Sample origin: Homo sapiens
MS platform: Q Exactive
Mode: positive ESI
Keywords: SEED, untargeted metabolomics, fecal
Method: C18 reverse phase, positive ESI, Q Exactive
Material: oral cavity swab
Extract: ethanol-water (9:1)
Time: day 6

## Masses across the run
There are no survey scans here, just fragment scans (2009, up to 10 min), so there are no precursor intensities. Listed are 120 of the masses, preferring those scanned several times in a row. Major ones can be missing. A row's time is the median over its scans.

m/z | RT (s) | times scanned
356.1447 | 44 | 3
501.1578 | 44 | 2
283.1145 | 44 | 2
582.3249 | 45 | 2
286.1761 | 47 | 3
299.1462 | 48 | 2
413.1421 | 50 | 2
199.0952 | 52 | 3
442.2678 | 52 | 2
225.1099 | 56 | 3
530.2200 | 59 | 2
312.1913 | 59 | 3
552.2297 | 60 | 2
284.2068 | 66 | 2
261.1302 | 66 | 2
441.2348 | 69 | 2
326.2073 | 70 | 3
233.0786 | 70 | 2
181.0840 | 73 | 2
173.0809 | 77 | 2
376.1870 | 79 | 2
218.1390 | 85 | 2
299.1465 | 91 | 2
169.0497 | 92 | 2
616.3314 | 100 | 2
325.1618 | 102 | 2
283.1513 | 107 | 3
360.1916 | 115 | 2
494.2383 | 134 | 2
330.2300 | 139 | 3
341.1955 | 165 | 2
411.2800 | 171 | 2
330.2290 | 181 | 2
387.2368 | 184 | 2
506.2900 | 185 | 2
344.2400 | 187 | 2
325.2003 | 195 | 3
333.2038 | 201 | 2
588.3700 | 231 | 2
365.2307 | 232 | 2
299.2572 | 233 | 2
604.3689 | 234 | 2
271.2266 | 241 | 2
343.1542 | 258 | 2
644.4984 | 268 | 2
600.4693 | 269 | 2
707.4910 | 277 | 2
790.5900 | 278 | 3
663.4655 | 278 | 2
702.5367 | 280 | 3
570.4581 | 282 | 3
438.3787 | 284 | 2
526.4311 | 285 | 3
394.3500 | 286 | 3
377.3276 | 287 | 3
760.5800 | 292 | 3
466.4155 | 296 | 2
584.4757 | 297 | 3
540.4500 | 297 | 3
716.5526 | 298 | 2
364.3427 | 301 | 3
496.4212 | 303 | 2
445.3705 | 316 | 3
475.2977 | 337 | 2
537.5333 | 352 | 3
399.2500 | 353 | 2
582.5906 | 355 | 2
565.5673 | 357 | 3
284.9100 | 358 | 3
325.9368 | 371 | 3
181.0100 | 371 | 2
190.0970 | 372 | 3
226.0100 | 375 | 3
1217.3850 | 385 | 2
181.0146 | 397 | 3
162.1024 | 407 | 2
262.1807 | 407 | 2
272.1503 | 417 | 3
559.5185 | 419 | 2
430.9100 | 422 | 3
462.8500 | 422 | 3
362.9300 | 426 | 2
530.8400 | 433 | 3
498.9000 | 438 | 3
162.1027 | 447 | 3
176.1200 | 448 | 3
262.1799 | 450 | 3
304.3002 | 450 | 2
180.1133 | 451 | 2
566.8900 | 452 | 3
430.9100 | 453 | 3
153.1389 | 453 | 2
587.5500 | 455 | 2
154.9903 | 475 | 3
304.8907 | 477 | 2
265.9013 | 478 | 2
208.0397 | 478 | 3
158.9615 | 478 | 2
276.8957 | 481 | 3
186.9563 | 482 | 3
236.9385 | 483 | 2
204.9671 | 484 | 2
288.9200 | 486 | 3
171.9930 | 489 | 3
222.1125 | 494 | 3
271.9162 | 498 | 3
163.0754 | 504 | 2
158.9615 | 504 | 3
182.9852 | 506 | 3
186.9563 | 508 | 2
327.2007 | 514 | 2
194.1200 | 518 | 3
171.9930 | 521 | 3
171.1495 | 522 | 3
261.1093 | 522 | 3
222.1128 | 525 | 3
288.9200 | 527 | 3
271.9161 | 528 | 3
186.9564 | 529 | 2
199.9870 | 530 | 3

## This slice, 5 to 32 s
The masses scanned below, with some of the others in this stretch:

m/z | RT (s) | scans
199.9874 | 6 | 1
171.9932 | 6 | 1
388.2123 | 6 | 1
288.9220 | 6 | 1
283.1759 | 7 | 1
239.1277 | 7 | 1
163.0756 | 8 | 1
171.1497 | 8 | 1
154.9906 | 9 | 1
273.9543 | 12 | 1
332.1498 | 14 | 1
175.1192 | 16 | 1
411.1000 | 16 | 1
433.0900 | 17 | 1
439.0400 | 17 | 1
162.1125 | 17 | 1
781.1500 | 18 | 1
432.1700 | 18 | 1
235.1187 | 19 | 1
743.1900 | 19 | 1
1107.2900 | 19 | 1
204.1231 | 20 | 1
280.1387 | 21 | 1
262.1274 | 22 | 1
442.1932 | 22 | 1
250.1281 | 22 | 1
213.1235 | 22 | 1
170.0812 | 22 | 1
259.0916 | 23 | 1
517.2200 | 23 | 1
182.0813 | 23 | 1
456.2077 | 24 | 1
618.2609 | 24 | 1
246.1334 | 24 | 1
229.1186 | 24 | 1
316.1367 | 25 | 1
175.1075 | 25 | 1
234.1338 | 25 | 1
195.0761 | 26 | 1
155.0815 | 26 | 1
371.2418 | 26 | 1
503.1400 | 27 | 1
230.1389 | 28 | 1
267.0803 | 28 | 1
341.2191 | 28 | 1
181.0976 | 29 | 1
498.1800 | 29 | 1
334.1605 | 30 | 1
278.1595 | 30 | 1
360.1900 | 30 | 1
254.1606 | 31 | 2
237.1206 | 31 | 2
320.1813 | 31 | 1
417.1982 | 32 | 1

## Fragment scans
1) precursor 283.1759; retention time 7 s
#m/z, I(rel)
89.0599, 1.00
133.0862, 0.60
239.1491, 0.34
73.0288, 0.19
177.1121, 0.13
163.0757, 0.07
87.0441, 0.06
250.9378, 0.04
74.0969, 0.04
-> [M+H]+ of C12H26O7. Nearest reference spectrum Hexaethylene glycol, OCCOCCOCCOCCOCCOCCO; the fit is partial, so an isomer is as likely. Compound class: Organooxygen compounds.
Assigned peaks: 87.0441 = C4H7O2+; 89.0599 = C4H9O2+; 133.0862 = C6H13O3+; 177.1121 = C8H17O4+; 239.1491 = C10H23O6+ loss of C2H4O

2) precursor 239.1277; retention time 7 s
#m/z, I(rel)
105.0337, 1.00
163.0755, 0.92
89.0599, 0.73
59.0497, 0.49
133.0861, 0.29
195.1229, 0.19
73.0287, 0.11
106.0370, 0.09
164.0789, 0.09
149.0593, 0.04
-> C13H19O4+; most likely C13H18O4 as [M+H]+. No structure assigned.
Ranked candidates for C13H18O4 [M+H]+: 2-[2-(2-methoxyethoxy)ethoxy]-1-phenylethanone, COCCOCCOCC(=O)c1ccccc1 (0.14); 1-(2-hydroxypropoxy)propan-2-yl benzoate, CC(O)COCC(C)OC(=O)c1ccccc1 (0.09); something else (0.77)
Assigned peaks: 59.0497 = C3H7O+; 73.0287 = C3H5O2+; 89.0599 = C4H9O2+; 105.0337 = C7H5O+; 133.0861 = C6H13O3+; 149.0593 = C9H9O2+ loss of C4H10O2; 163.0755 = C10H11O2+ loss of C3H8O2

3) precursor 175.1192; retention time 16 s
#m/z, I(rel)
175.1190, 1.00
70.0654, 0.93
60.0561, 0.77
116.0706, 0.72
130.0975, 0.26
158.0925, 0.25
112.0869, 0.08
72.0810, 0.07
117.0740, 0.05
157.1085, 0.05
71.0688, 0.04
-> [M+H]+, C6H14N4O2, N=C(N)NCCCC(N)C(=O)O, Arginine [level 2]. (Organic acids and derivatives / Carboxylic acids and derivatives).
Assigned peaks: 70.0654 = C4H8N+; 72.0810 = C4H10N+; 112.0869 = C5H10N3+ loss of CH5NO2; 116.0706 = C5H10NO2+ loss of CH5N3; 130.0975 = C5H12N3O+ loss of CH3NO; 157.1085 = C6H13N4O+ loss of H2O; 158.0925 = C6H12N3O2+ loss of NH3; 175.1190 = precursor

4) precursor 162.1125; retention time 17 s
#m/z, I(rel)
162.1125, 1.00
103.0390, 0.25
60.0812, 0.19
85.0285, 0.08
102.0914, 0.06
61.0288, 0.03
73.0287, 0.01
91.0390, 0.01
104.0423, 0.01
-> Composition C7H16NO3+; not identified further.
Assigned peaks: 60.0812 = C3H10N+; 61.0288 = C2H5O2+; 73.0287 = C3H5O2+ loss of C4H11NO; 85.0285 = C4H5O2+; 91.0390 = C3H7O3+ loss of C4H9N; 102.0914 = C5H12NO+ loss of C2H4O2; 103.0390 = C4H7O3+ loss of C3H9N; 162.1125 = precursor

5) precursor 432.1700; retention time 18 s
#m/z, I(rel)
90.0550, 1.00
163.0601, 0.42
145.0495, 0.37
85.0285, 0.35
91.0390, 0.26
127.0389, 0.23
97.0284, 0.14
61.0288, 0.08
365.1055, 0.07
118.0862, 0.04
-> Tentative composition C15H30NO13+.
Assigned peaks: 61.0288 = C2H5O2+; 85.0285 = C4H5O2+; 91.0390 = C3H7O3+; 97.0284 = C5H5O2+; 127.0389 = C6H7O3+; 145.0495 = C6H9O4+; 163.0601 = C6H11O5+

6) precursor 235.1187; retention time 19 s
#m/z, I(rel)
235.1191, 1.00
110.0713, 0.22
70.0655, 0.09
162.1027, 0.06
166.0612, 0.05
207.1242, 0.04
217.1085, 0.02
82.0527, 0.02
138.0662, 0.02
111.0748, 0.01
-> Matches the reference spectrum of Cyclo(his-pro). Formula C11H14N4O2, ion [M+H]+, structure O=C1NC(Cc2cnc[nH]2)C(=O)N2CCCC12. Class: Carboxylic acids and derivatives.
Assigned peaks: 70.0655 = C4H8N+; 110.0713 = C5H8N3+; 138.0662 = C6H8N3O+ loss of C5H7NO; 162.1027 = C9H12N3+ loss of C2H3NO2; 166.0612 = C7H8N3O2+ loss of C4H7N; 207.1242 = C10H15N4O+ loss of CO; 217.1085 = C11H13N4O+ loss of H2O; 235.1191 = precursor

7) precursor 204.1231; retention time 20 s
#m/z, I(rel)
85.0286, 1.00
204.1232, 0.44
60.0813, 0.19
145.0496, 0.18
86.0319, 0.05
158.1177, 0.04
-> [M]+, C9H18NO4, CC(=O)OC(CC(=O)O)C[N+](C)(C)C, Acetylcarnitine [level 2] No standard was run, so an isomer is possible. (Lipids and lipid-like molecules > Fatty Acyls).
Assigned peaks: 60.0813 = C3H10N+ protonated trimethylamine; 85.0286 = C4H5O2+ acylcarnitine marker; 145.0496 = C6H9O4+ loss of C3H9N; 204.1232 = precursor

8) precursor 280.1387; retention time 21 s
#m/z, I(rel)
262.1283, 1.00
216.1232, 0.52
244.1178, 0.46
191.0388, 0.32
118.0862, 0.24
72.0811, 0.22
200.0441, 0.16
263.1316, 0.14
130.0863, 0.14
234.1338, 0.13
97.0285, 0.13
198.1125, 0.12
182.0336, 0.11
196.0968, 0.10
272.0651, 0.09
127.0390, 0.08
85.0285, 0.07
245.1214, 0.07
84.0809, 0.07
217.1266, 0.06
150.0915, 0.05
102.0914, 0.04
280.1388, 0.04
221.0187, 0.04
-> C11H22NO7+; most likely C11H21NO7 as [M+H]+. No structure assigned. Likely class: Carboxylic acids and derivatives.
Ranked candidates for C11H21NO7 [M+H]+: N-(1-Deoxy-1-fructosyl)valine, CC(C)C(NCC1(O)OC(CO)C(O)C1O)C(=O)O (0.15); CC(C)C(NCC(=O)C(O)C(O)C(O)CO)C(=O)O (0.08); N-(1-deoxy-fructopyranos-1-yl)-valine betaine, CC(C)C(NCC1(O)OCC(O)C(O)C1O)C(=O)O (0.07); something else (0.70)
Assigned peaks: 72.0811 = C4H10N+; 84.0809 = C5H10N+; 85.0285 = C4H5O2+; 97.0285 = C5H5O2+; 102.0914 = C5H12NO+; 118.0862 = C5H12NO2+; 127.0390 = C6H7O3+; 130.0863 = C6H12NO2+; 150.0915 = C9H12NO+; 196.0968 = C10H14NO3+; 198.1125 = C10H16NO3+; 216.1232 = C10H18NO4+ loss of CH2O2 + H2O; 234.1338 = C10H20NO5+ loss of CH2O2; 244.1178 = C11H18NO5+ loss of 2 H2O; 262.1283 = C11H20NO6+ loss of H2O; 280.1388 = precursor

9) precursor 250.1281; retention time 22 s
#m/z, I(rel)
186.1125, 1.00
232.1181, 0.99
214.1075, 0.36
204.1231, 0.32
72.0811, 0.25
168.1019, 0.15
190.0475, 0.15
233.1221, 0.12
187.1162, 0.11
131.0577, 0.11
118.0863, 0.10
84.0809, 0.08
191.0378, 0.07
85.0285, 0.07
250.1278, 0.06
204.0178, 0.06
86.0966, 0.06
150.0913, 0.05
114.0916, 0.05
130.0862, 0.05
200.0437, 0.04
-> C10H20NO6+; most likely C10H19NO6 as [M+H]+. No structure assigned. Likely class: Carboxylic acids and derivatives.
Ranked candidates for C10H19NO6 [M+H]+: CC(C)C(NCC1(O)OCC(O)C1O)C(=O)O (in silico) (0.14); CC(C)C(NCC(=O)C(O)C(O)CO)C(=O)O (0.13); O=C(O)CCCCNCC1(O)OCC(O)C1O (0.04); something else (0.69)
Assigned peaks: 72.0811 = C4H10N+; 84.0809 = C5H10N+; 85.0285 = C4H5O2+; 86.0966 = C5H12N+; 114.0916 = C6H12NO+; 118.0863 = C5H12NO2+; 130.0862 = C6H12NO2+; 150.0913 = C9H12NO+; 168.1019 = C9H14NO2+; 186.1125 = C9H16NO3+ loss of CH2O2 + H2O; 204.1231 = C9H18NO4+ loss of CH2O2; 214.1075 = C10H16NO4+ loss of 2 H2O; 232.1181 = C10H18NO5+ loss of H2O; 250.1278 = precursor

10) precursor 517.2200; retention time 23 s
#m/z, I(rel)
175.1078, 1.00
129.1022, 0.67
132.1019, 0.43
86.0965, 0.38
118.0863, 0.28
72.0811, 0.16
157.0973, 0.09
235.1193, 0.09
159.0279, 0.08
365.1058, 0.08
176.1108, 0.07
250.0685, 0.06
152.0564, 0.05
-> Small ions: 118.0863 C5H12NO2+, 86.0965 C5H12N+, 72.0811 C4H10N+. Often a marker: 86.0965 (leucine or isoleucine immonium); isomers are possible.

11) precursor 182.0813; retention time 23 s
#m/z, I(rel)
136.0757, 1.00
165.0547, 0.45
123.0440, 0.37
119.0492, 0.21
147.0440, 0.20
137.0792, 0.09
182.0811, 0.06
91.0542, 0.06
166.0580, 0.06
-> Putatively Tyrosine (C9H11NO3, [M+H]+): NC(Cc1ccc(O)cc1)C(=O)O Regioisomers cannot be ruled out by MS2. Belongs to Carboxylic acids and derivatives.
Assigned peaks: 91.0542 = C7H7+ loss of C2H5NO3; 119.0492 = C8H7O+ loss of CH5NO2; 123.0440 = C7H7O2+ loss of C2H5NO; 136.0757 = C8H10NO+ loss of CH2O2; 147.0440 = C9H7O2+ loss of H2O + NH3; 165.0547 = C9H9O3+ loss of NH3; 182.0811 = precursor

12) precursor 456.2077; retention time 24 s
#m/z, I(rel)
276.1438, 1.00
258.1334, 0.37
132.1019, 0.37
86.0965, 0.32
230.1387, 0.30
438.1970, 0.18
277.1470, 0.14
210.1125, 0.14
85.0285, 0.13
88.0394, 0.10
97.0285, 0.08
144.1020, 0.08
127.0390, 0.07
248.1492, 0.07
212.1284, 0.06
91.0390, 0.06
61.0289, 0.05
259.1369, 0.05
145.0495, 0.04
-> Composition C18H34NO12+; not identified further.
Assigned peaks: 61.0289 = C2H5O2+; 85.0285 = C4H5O2+; 86.0965 = C5H12N+; 88.0394 = C3H6NO2+; 91.0390 = C3H7O3+; 97.0285 = C5H5O2+; 127.0390 = C6H7O3+; 132.1019 = C6H14NO2+; 144.1020 = C7H14NO2+; 145.0495 = C6H9O4+; 210.1125 = C11H16NO3+; 212.1284 = C11H18NO3+; 230.1387 = C11H20NO4+; 248.1492 = C11H22NO5+; 258.1334 = C12H20NO5+; 276.1438 = C12H22NO6+; 438.1970 = C18H32NO11+ loss of H2O

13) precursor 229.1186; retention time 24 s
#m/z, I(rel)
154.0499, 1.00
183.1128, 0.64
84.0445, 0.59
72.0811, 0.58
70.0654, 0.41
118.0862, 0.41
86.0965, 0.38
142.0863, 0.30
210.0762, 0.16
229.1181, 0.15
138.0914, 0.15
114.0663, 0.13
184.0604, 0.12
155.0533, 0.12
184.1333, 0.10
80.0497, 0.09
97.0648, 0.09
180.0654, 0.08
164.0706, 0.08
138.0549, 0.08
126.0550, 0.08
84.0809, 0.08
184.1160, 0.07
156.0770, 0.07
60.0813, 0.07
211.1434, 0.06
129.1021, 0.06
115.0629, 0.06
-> C10H17N2O4+; most likely C10H16N2O4 as [M+H]+. No structure assigned. Likely class: Carboxylic acids and derivatives.
Ranked candidates for C10H16N2O4 [M+H]+: Pyroglutamylvaline, CC(C)C(NC(=O)C1CCC(=O)N1)C(=O)O (0.22); something else (0.78)
Assigned peaks: 60.0813 = C3H10N+; 70.0654 = C4H8N+; 72.0811 = C4H10N+; 80.0497 = C5H6N+; 84.0445 = C4H6NO+; 84.0809 = C5H10N+; 86.0965 = C5H12N+; 97.0648 = C6H9O+; 118.0862 = C5H12NO2+; 126.0550 = C6H8NO2+; 129.1021 = C6H13N2O+; 138.0549 = C7H8NO2+ loss of C3H9NO2; 138.0914 = C8H12NO+ loss of C2H5NO3; 142.0863 = C7H12NO2+ loss of C3H5NO2; 154.0499 = C7H8NO3+ loss of C3H9NO; 164.0706 = C9H10NO2+; 180.0654 = C9H10NO3+; 183.1128 = C9H15N2O2+ loss of CH2O2; 184.0604 = C8H10NO4+ loss of C2H7N; 229.1181 = precursor

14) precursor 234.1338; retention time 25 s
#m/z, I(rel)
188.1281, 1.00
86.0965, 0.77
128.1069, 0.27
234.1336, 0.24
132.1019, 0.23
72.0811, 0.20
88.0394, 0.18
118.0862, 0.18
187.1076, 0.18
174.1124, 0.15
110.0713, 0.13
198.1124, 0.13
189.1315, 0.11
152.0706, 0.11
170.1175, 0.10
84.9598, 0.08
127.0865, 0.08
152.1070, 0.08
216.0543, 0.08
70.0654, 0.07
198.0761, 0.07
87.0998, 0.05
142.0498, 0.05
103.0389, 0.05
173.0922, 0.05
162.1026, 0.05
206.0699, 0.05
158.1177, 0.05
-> C10H20NO5+; most likely C10H19NO5 as [M+H]+. No structure assigned. Likely class: Carboxylic acids and derivatives.
Ranked candidates for C10H19NO5 [M+H]+: CC(C)CC(NCC(O)CC(=O)O)C(=O)O (in silico) (0.11); CC(C)CC(NC(=O)CC(O)CO)C(=O)O (in silico) (0.03); something else (0.86)
Assigned peaks: 70.0654 = C4H8N+; 72.0811 = C4H10N+; 86.0965 = C5H12N+; 88.0394 = C3H6NO2+; 103.0389 = C4H7O3+; 118.0862 = C5H12NO2+; 128.1069 = C7H14NO+; 132.1019 = C6H14NO2+; 152.0706 = C8H10NO2+; 152.1070 = C9H14NO+; 158.1177 = C8H16NO2+ loss of C2H4O3; 170.1175 = C9H16NO2+ loss of CH2O2 + H2O; 174.1124 = C8H16NO3+ loss of C2H4O2; 188.1281 = C9H18NO3+ loss of CH2O2; 198.1124 = C10H16NO3+ loss of 2 H2O; 234.1336 = precursor

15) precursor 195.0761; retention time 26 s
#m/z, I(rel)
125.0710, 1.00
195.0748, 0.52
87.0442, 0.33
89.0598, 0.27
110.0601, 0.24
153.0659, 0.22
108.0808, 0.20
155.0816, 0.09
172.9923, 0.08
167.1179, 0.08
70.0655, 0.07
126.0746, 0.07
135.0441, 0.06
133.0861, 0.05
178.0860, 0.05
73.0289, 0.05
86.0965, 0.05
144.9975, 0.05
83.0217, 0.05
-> Mass differences fit C2H2O to 153.0659. Ranked ion formulas (unconfirmed): C9H11N2O3+ 0.57. The first would be C9H10N2O3 as [M+H]+. Under C9H11N2O3+: peaks explained: 153.0659 C7H9N2O2+, 135.0441 C8H7O2+, 125.0710 C6H9N2O+, 110.0601 C6H8NO+, 108.0808 C7H10N+, 87.0442 C4H7O2+, 73.0289 C3H5O2+, 70.0655 C4H8N+.

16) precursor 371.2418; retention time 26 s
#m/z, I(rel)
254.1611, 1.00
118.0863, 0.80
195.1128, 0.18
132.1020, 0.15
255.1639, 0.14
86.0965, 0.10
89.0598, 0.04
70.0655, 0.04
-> Small ions: 118.0863 C5H12NO2+, 86.0965 C5H12N+.

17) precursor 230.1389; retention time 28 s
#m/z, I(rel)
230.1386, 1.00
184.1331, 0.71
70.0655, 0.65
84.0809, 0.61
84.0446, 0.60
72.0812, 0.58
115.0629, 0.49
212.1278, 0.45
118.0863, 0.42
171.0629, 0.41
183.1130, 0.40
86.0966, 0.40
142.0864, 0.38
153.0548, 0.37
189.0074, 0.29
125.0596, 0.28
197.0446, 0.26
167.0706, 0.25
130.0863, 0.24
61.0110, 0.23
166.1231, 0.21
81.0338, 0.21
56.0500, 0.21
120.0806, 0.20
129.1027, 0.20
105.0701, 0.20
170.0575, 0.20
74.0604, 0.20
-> Composition C11H20NO4+; not identified further. Likely class: Carboxylic acids and derivatives.
Assigned peaks: 56.0500 = C3H6N+; 70.0655 = C4H8N+; 72.0812 = C4H10N+; 74.0604 = C3H8NO+; 81.0338 = C5H5O+; 84.0446 = C4H6NO+; 84.0809 = C5H10N+; 86.0966 = C5H12N+; 105.0701 = C8H9+; 118.0863 = C5H12NO2+; 120.0806 = C8H10N+; 125.0596 = C7H9O2+; 130.0863 = C6H12NO2+; 142.0864 = C7H12NO2+ loss of C4H8O2; 153.0548 = C8H9O3+; 166.1231 = C10H16NO+ loss of CH2O2 + H2O; 167.0706 = C9H11O3+; 170.0575 = C8H10O4+•; 184.1331 = C10H18NO2+ loss of CH2O2; 212.1278 = C11H18NO3+ loss of H2O; 230.1386 = precursor

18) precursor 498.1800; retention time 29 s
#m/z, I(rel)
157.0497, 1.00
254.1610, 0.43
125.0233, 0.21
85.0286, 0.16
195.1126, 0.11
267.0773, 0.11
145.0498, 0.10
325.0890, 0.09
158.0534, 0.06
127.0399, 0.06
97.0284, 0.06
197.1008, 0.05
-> Composition C19H32NO14+; not identified further.
Assigned peaks: 85.0286 = C4H5O2+; 97.0284 = C5H5O2+; 125.0233 = C6H5O3+; 127.0399 = C6H7O3+; 145.0498 = C6H9O4+; 157.0497 = C7H9O4+; 197.1008 = C7H17O6+; 254.1610 = C10H24NO6+

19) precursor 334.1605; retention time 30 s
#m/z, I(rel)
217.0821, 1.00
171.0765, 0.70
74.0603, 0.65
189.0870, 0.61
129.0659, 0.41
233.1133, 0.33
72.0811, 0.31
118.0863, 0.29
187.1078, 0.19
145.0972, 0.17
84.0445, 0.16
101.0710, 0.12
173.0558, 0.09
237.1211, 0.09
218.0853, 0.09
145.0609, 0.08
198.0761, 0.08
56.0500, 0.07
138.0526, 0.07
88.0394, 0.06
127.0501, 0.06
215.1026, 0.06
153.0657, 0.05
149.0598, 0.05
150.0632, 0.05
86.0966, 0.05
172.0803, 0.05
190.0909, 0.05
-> Tentatively Thr-Asp-Val, CC(C)C(NC(=O)C(CC(=O)O)NC(=O)C(N)C(C)O)C(=O)O or a related isomer (C13H23N3O7, [M+H]+). Likely class: Carboxylic acids and derivatives.
Ranked candidates for C13H23N3O7 [M+H]+: Thr-Asp-Val, CC(C)C(NC(=O)C(CC(=O)O)NC(=O)C(N)C(C)O)C(=O)O (0.38); something else (0.62)
Assigned peaks: 56.0500 = C3H6N+; 72.0811 = C4H10N+; 74.0603 = C3H8NO+; 84.0445 = C4H6NO+; 86.0966 = C5H12N+; 88.0394 = C3H6NO2+; 101.0710 = C4H9N2O+; 118.0863 = C5H12NO2+; 127.0501 = C5H7N2O2+; 129.0659 = C5H9N2O2+; 145.0609 = C5H9N2O3+; 145.0972 = C6H13N2O2+; 149.0598 = C9H9O2+; 153.0657 = C7H9N2O2+; 171.0765 = C7H11N2O3+; 173.0558 = C6H9N2O4+; 187.1078 = C8H15N2O3+; 189.0870 = C7H13N2O4+; 198.0761 = C9H12NO4+; 215.1026 = C9H15N2O4+; 217.0821 = C8H13N2O5+; 233.1133 = C9H17N2O5+

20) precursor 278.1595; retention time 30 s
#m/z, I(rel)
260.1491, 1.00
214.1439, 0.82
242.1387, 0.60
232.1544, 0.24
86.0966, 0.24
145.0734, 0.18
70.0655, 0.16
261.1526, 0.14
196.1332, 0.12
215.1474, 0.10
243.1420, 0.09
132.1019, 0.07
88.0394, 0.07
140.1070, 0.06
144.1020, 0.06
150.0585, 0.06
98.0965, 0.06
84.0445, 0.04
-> C12H24NO6+; most likely C12H23NO6 as [M+H]+. No structure assigned.
Assigned peaks: 70.0655 = C4H8N+; 84.0445 = C4H6NO+; 86.0966 = C5H12N+; 88.0394 = C3H6NO2+; 98.0965 = C6H12N+; 132.1019 = C6H14NO2+; 140.1070 = C8H14NO+; 144.1020 = C7H14NO2+; 196.1332 = C11H18NO2+; 214.1439 = C11H20NO3+ loss of CH2O2 + H2O; 232.1544 = C11H22NO4+ loss of CH2O2; 242.1387 = C12H20NO4+ loss of 2 H2O; 260.1491 = C12H22NO5+ loss of H2O

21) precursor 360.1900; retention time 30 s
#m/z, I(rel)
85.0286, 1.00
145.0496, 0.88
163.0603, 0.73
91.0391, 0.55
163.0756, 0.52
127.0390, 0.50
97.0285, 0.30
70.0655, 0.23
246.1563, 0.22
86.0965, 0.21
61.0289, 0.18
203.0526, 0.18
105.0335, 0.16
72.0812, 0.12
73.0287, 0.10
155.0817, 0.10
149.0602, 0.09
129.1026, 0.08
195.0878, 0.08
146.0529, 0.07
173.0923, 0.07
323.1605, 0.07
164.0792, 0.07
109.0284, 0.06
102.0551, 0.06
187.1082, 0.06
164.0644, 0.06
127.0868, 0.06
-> Small ions: 129.1026 C6H13N2O+, 102.0551 C4H8NO2+, 91.0391 C3H7O3+, 86.0965 C5H12N+, 85.0286 C4H5O2+, 73.0287 C3H5O2+, 72.0812 C4H10N+, 70.0655 C4H8N+, 61.0289 C2H5O2+. Often a marker: 86.0965 (leucine or isoleucine immonium), 70.0655 (proline immonium); isomers are possible.

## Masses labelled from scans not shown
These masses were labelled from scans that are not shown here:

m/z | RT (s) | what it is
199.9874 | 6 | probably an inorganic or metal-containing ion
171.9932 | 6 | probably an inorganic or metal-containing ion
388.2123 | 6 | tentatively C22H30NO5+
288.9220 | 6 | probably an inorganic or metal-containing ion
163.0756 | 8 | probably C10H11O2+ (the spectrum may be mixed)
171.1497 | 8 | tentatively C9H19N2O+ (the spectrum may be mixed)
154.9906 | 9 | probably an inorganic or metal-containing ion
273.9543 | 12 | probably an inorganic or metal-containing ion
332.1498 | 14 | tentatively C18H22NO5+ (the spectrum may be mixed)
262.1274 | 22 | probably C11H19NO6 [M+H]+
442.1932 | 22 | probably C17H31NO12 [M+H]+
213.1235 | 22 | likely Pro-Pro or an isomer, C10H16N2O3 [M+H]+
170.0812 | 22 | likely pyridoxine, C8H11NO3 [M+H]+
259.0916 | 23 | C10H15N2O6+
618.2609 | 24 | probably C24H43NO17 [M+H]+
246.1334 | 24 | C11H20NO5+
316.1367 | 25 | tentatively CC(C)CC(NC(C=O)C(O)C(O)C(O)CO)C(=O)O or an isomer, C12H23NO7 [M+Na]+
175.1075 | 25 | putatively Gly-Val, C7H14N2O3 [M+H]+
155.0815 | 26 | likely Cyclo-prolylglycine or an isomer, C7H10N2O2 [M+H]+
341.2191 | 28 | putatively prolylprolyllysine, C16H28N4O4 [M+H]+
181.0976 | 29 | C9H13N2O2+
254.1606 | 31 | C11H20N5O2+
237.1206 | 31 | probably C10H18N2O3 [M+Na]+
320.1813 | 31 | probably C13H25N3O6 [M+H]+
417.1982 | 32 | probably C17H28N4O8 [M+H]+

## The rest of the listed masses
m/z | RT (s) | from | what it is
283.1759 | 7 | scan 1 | tentatively Hexaethylene glycol or an isomer, C12H26O7 [M+H]+, usually a lab contaminant
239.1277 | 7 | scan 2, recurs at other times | probably C13H18O4 [M+H]+ (perhaps background, or a peak's tail)
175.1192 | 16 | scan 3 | putatively Arginine, C6H14N4O2 [M+H]+
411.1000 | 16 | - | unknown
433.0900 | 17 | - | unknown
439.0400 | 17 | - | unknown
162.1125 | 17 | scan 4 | C7H16NO3+
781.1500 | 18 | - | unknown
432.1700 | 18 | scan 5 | tentatively C15H30NO13+
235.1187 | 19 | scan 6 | putatively Cyclo(his-pro), C11H14N4O2 [M+H]+
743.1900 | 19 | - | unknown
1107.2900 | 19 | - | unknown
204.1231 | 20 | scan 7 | putatively Acetylcarnitine, C9H18NO4 [M]+
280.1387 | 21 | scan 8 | probably C11H21NO7 [M+H]+
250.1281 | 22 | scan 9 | probably C10H19NO6 [M+H]+
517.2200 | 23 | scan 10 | unknown
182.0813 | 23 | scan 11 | putatively Tyrosine, C9H11NO3 [M+H]+
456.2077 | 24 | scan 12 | C18H34NO12+
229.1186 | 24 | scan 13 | probably C10H16N2O4 [M+H]+
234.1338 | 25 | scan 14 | probably C10H19NO5 [M+H]+
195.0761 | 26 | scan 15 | unknown
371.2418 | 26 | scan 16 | unknown
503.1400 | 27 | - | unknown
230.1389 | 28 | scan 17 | C11H20NO4+
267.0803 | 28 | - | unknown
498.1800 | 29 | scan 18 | C19H32NO14+
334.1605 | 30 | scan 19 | tentatively Thr-Asp-Val or an isomer, C13H23N3O7 [M+H]+
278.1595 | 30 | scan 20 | probably C12H23NO6 [M+H]+
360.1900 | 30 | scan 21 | unknown